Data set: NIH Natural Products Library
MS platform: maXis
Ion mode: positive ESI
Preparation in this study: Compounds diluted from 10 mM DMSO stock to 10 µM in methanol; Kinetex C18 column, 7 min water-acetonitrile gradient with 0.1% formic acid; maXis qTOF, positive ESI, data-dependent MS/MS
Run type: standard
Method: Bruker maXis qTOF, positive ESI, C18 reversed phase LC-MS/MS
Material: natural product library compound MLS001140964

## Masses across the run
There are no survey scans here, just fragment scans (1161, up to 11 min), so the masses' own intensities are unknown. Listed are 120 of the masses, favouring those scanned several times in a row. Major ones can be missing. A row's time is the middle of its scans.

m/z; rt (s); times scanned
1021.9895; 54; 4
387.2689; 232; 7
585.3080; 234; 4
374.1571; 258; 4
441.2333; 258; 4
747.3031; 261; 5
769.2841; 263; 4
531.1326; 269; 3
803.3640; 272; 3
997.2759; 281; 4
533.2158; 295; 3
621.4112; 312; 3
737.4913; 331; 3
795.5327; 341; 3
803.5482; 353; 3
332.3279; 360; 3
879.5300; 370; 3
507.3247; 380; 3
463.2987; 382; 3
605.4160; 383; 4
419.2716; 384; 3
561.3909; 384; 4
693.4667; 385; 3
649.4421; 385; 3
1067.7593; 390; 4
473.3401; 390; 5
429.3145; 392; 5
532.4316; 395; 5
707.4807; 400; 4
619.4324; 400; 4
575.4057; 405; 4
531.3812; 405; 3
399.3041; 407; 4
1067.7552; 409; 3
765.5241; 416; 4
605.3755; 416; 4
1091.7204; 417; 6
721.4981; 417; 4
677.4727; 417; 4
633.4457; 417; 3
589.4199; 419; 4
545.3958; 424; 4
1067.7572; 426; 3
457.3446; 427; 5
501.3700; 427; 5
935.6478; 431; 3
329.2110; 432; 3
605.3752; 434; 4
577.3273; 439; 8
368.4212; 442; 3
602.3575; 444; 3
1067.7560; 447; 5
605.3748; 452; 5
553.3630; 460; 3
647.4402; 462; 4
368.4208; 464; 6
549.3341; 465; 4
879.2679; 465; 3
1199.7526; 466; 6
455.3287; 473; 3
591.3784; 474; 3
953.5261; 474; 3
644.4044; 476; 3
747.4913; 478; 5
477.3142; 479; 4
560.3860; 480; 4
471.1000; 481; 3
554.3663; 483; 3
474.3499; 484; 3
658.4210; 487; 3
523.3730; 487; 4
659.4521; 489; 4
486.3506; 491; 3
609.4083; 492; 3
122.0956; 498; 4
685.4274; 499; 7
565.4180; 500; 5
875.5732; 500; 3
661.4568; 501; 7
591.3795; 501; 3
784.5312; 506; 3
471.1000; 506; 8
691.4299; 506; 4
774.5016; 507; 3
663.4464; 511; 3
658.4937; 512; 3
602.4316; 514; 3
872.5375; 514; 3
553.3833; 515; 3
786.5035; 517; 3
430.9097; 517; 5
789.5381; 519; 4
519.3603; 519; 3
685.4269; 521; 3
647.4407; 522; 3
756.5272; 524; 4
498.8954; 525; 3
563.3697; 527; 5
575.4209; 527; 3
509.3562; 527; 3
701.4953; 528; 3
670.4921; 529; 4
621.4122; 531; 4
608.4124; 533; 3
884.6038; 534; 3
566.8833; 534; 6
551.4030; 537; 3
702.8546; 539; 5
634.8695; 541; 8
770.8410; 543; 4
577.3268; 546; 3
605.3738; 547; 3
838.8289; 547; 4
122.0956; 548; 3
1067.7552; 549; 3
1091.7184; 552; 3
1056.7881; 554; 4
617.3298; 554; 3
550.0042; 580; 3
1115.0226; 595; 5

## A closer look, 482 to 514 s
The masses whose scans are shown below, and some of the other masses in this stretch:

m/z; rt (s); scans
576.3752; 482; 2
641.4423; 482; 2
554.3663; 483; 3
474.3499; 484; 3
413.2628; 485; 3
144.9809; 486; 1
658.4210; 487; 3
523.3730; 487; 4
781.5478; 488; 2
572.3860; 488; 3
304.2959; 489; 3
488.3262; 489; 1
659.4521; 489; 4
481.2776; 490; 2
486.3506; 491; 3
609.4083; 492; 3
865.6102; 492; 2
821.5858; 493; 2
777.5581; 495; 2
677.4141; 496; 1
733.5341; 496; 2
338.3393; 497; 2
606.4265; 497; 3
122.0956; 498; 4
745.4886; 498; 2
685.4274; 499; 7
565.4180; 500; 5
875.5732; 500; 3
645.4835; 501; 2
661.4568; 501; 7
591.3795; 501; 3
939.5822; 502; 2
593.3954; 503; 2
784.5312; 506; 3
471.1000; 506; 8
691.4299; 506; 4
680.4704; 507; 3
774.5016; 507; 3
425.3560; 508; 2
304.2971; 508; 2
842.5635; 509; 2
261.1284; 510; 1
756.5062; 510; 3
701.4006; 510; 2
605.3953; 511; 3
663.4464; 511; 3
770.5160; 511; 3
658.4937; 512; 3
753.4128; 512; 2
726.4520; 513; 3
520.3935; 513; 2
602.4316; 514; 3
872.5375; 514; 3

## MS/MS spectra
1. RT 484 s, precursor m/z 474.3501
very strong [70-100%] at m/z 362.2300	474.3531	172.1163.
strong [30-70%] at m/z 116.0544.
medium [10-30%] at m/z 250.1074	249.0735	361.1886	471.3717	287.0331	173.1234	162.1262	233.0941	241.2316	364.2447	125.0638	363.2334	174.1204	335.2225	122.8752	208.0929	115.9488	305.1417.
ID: No confident match or formula.

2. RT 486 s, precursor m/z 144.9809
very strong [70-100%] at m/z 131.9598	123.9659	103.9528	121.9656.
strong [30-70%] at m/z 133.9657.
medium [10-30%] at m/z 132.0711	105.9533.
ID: Reads as inorganic or metal-containing ion. This scan alone may not settle the call.

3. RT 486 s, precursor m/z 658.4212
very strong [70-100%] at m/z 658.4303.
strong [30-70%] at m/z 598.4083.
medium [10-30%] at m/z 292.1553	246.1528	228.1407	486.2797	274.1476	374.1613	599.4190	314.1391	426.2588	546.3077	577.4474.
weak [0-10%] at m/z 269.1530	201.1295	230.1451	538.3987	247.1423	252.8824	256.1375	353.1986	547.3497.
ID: Neutral losses: C2H4O2 to 598.4083.

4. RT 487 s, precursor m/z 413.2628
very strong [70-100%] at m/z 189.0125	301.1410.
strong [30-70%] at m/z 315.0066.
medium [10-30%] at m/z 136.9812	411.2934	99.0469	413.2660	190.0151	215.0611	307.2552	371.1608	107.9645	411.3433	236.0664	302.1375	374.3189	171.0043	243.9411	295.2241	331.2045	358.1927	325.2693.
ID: Tentative composition C24H38NaO4+. Much of the strong signal is not assigned to this ion.

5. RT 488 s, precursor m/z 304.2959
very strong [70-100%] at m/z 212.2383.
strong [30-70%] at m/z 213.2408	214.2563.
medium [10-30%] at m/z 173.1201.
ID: Composition C21H38N+; not identified further. This scan alone may not settle the call.

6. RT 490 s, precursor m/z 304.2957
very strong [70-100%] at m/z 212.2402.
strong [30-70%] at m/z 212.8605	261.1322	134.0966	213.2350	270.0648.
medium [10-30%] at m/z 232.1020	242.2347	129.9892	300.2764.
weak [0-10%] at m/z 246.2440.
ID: Composition C21H38N+; not identified further. This scan alone may not settle the call.

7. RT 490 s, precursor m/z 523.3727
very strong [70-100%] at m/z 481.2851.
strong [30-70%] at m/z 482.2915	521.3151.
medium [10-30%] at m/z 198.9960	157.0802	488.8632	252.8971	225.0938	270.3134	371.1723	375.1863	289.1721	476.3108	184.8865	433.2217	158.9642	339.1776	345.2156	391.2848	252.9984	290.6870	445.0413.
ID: Unknown.

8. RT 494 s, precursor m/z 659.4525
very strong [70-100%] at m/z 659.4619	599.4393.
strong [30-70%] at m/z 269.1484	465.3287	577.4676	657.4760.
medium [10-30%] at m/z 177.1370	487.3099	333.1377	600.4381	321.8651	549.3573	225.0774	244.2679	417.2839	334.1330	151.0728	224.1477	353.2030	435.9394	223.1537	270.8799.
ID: Neutral losses: C2H4O2 to 599.4393.

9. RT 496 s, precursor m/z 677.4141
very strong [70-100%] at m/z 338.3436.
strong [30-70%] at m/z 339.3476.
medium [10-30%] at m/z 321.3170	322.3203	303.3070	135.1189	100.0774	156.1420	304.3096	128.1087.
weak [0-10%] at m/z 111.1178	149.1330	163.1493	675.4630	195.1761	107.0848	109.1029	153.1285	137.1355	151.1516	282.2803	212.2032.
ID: Fragments with one fitting formula: 163.1493 C12H19+, 135.1189 C10H15+, 111.1178 C8H15+, 109.1029 C8H13+.

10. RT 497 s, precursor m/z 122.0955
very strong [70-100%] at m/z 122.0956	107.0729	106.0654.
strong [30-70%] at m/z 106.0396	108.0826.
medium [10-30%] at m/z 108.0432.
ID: C8H12N+; most likely C8H11N as [M+H]+. No structure assigned.
Candidates for C8H11N [M+H]+, with the chance of each: N,N-Dimethylaniline, CN(C)c1ccccc1, p=0.28; 5-Ethyl-2-methylpyridine, CCc1ccc(C)nc1, p=0.04; none of these, p=0.68
Peaks: 122.0956 = C8H12N+ (precursor); 108.0826 = C7H10N+ loss of CH2; 106.0654 = C7H8N+ loss of CH4

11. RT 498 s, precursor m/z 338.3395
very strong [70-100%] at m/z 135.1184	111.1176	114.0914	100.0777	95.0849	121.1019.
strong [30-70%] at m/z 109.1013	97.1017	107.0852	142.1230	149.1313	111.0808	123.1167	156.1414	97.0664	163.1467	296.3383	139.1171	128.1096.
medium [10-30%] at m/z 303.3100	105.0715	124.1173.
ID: Tentative composition C22H44NO+.
Peaks: 163.1467 = C12H19+; 149.1313 = C11H17+; 142.1230 = C8H16NO+; 135.1184 = C10H15+; 123.1167 = C9H15+; 121.1019 = C9H13+; 114.0914 = C6H12NO+; 111.1176 = C8H15+; 111.0808 = C7H11O+; 109.1013 = C8H13+; 107.0852 = C8H11+; 105.0715 = C8H9+; 100.0777 = C5H10NO+; 97.1017 = C7H13+; 97.0664 = C6H9O+; 95.0849 = C7H11+

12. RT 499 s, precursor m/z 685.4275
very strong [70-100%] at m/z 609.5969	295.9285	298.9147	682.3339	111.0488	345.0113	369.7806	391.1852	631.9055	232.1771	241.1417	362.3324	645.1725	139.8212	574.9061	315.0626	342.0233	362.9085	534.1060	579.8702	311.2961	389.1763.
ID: Tentative composition C42H63NaO4P+. Another ion of the same compound would help confirm this.

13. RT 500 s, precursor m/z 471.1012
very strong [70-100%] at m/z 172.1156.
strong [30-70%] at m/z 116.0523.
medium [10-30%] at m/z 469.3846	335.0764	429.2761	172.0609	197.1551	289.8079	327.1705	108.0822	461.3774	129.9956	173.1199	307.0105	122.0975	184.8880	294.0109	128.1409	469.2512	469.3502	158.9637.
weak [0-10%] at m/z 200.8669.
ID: Fragments with one fitting formula: 122.0975 C8H12N+, 108.0822 C7H10N+.

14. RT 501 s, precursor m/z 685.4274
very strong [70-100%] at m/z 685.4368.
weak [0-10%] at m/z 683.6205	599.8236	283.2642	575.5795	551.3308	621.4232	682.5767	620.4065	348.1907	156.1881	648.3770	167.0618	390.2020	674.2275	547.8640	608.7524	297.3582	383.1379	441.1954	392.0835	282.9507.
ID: Tentative composition C42H63NaO4P+. Another ion of the same compound would help confirm this.

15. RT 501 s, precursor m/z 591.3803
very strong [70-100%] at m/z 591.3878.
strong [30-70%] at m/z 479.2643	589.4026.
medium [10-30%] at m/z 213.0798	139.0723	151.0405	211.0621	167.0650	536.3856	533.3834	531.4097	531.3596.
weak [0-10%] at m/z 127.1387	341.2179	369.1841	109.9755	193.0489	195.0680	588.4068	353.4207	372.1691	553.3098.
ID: Neutral losses: C2H4O2 to 531.3596.

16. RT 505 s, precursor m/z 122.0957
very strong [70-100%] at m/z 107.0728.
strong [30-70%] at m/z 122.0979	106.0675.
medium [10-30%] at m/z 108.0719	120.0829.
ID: Tentatively N,N-Dimethylaniline, CN(C)c1ccccc1 (C8H11N, [M+H]+).
Candidates for C8H11N [M+H]+, with the chance of each: N,N-Dimethylaniline, CN(C)c1ccccc1, p=0.66; none of these, p=0.34

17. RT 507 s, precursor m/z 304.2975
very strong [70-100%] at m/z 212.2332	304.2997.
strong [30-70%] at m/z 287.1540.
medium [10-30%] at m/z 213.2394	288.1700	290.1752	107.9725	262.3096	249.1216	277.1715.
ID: Composition C21H38N+; not identified further. This scan alone may not settle the call. Much of the strong signal is not assigned to this ion.

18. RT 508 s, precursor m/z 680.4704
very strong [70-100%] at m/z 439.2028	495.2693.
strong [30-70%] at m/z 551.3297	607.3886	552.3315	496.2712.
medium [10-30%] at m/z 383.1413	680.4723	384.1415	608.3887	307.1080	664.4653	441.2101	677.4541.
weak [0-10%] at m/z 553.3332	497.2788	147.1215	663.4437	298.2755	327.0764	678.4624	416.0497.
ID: Tentative composition C42H67NO4P+. Another ion of the same compound would help confirm this.
Peaks: 608.3887 = C37H55NO4P+ loss of C5H12; 607.3886 = C38H56O4P+ loss of C4H11N; 552.3315 = C33H47NO4P+; 551.3297 = C34H48O4P+; 497.2788 = C30H42O4P+; 495.2693 = C30H40O4P+; 439.2028 = C26H32O4P+; 384.1415 = C21H23NO4P+; 383.1413 = C22H24O4P+; 327.0764 = C18H16O4P+; 307.1080 = C16H20O4P+

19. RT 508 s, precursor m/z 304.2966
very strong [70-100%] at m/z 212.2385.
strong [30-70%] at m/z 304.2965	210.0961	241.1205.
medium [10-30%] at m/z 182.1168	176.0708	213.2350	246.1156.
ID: Composition C21H38N+; not identified further. This scan alone may not settle the call.

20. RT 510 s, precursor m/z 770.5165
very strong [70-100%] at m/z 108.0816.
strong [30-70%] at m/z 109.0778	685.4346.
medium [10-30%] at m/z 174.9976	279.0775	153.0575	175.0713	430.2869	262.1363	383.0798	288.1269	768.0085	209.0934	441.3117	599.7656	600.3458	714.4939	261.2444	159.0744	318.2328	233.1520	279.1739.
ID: Fragments with one fitting formula: 109.0778 C6H9N2+, 108.0816 C7H10N+.

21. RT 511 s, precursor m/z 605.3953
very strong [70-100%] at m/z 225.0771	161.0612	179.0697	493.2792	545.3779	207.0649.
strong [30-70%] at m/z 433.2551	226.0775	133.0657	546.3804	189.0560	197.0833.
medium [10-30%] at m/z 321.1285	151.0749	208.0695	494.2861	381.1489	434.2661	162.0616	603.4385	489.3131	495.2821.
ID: C33H58NaO8+; most likely C33H58O8 as [M+Na]+. No structure assigned.
Peaks: 545.3779 = C31H54NaO6+ loss of C2H4O2; 493.2792 = C25H42NaO8+; 433.2551 = C23H38NaO6+; 381.1489 = C17H26NaO8+; 225.0771 = C11H13O5+; 197.0833 = C10H13O4+; 189.0560 = C11H9O3+; 161.0612 = C10H9O2+; 133.0657 = C9H9O+

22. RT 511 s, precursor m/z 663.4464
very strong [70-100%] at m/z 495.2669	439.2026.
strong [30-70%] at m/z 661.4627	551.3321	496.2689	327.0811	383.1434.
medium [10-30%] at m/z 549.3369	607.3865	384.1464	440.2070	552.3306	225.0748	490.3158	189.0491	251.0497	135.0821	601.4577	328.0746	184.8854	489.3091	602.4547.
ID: Tentative composition C42H64O4P+. This scan alone may not settle the call.
Candidates for C42H63O4P [M+H]+, with the chance of each: Tris(2,4-di-tert-butylphenyl)phosphate, CC(C)(C)c1ccc(OP(=O)(Oc2ccc(C(C)(C)C)cc2C(C)(C)C)Oc2ccc(C(C)(C)C)cc2C(C)(C)C)c(C(C)(C)C)c1, p=0.23; tris(2,6-ditert-butylphenyl) phosphate, CC(C)(C)c1cccc(C(C)(C)C)c1OP(=O)(Oc1c(C(C)(C)C)cccc1C(C)(C)C)Oc1c(C(C)(C)C)cccc1C(C)(C)C, p=0.04; none of these, p=0.73
Peaks: 607.3865 = C38H56O4P+ loss of C4H8; 551.3321 = C34H48O4P+; 495.2669 = C30H40O4P+; 489.3091 = C29H46O4P+; 439.2026 = C26H32O4P+; 383.1434 = C22H24O4P+; 135.0821 = C9H11O+

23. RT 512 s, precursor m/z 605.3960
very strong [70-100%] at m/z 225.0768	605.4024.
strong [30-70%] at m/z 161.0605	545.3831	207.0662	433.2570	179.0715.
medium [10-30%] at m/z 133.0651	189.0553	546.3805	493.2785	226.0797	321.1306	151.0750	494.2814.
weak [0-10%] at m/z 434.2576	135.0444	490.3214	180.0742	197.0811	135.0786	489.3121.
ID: Tentative composition C33H58NaO8+.
Peaks: 605.4024 = C33H58NaO8+ (precursor); 545.3831 = C31H54NaO6+ loss of C2H4O2; 493.2785 = C25H42NaO8+; 433.2570 = C23H38NaO6+; 225.0768 = C11H13O5+; 207.0662 = C11H11O4+; 189.0553 = C11H9O3+; 179.0715 = C10H11O3+; 161.0605 = C10H9O2+; 135.0786 = C7H12NaO+; 135.0444 = C8H7O2+; 133.0651 = C9H9O+

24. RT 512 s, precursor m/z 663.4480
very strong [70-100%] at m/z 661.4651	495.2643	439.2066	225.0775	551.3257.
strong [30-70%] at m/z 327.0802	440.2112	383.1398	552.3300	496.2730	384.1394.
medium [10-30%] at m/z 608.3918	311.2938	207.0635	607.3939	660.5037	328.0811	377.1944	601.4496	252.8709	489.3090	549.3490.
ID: Tentative composition C42H64O4P+.

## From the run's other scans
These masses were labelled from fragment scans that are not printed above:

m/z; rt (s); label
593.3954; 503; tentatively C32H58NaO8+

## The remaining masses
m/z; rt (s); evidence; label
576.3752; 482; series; probably an ethoxylated polymer, in a series with steps of C2H4O
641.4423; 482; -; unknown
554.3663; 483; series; probably an ethoxylated polymer, in a series with steps of C2H4O
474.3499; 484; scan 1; unknown
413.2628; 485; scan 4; tentatively C24H38NaO4+ (the spectrum may be mixed)
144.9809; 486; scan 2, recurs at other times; probably an inorganic or metal-containing ion (perhaps background, or a peak's tail)
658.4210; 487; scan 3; unknown
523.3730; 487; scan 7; unknown
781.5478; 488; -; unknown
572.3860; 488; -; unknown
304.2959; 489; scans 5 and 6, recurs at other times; probably C21H38N+ (perhaps background, or a peak's tail)
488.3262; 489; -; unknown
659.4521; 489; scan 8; unknown
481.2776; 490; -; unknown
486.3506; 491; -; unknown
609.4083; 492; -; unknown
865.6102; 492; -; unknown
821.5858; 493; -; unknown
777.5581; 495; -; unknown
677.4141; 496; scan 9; unknown
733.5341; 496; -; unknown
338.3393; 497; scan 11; tentatively C22H44NO+
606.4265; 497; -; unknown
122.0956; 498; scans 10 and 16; tentatively N,N-Dimethylaniline, C8H11N [M+H]+, usually a lab contaminant
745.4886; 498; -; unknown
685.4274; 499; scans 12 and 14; tentatively C42H63NaO4P+
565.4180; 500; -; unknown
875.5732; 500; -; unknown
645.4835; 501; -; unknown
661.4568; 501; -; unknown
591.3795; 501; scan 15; unknown
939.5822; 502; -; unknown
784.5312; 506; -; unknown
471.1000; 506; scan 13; unknown
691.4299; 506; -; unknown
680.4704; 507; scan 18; tentatively C42H67NO4P+
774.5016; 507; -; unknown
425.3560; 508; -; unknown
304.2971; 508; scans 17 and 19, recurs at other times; probably C21H38N+ (the spectrum may be mixed) (perhaps background, or a peak's tail)
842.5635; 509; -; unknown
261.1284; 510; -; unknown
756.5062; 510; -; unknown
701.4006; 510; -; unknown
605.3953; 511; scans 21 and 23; probably C33H58O8 [M+Na]+
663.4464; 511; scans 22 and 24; tentatively C42H64O4P+
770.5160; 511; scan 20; unknown
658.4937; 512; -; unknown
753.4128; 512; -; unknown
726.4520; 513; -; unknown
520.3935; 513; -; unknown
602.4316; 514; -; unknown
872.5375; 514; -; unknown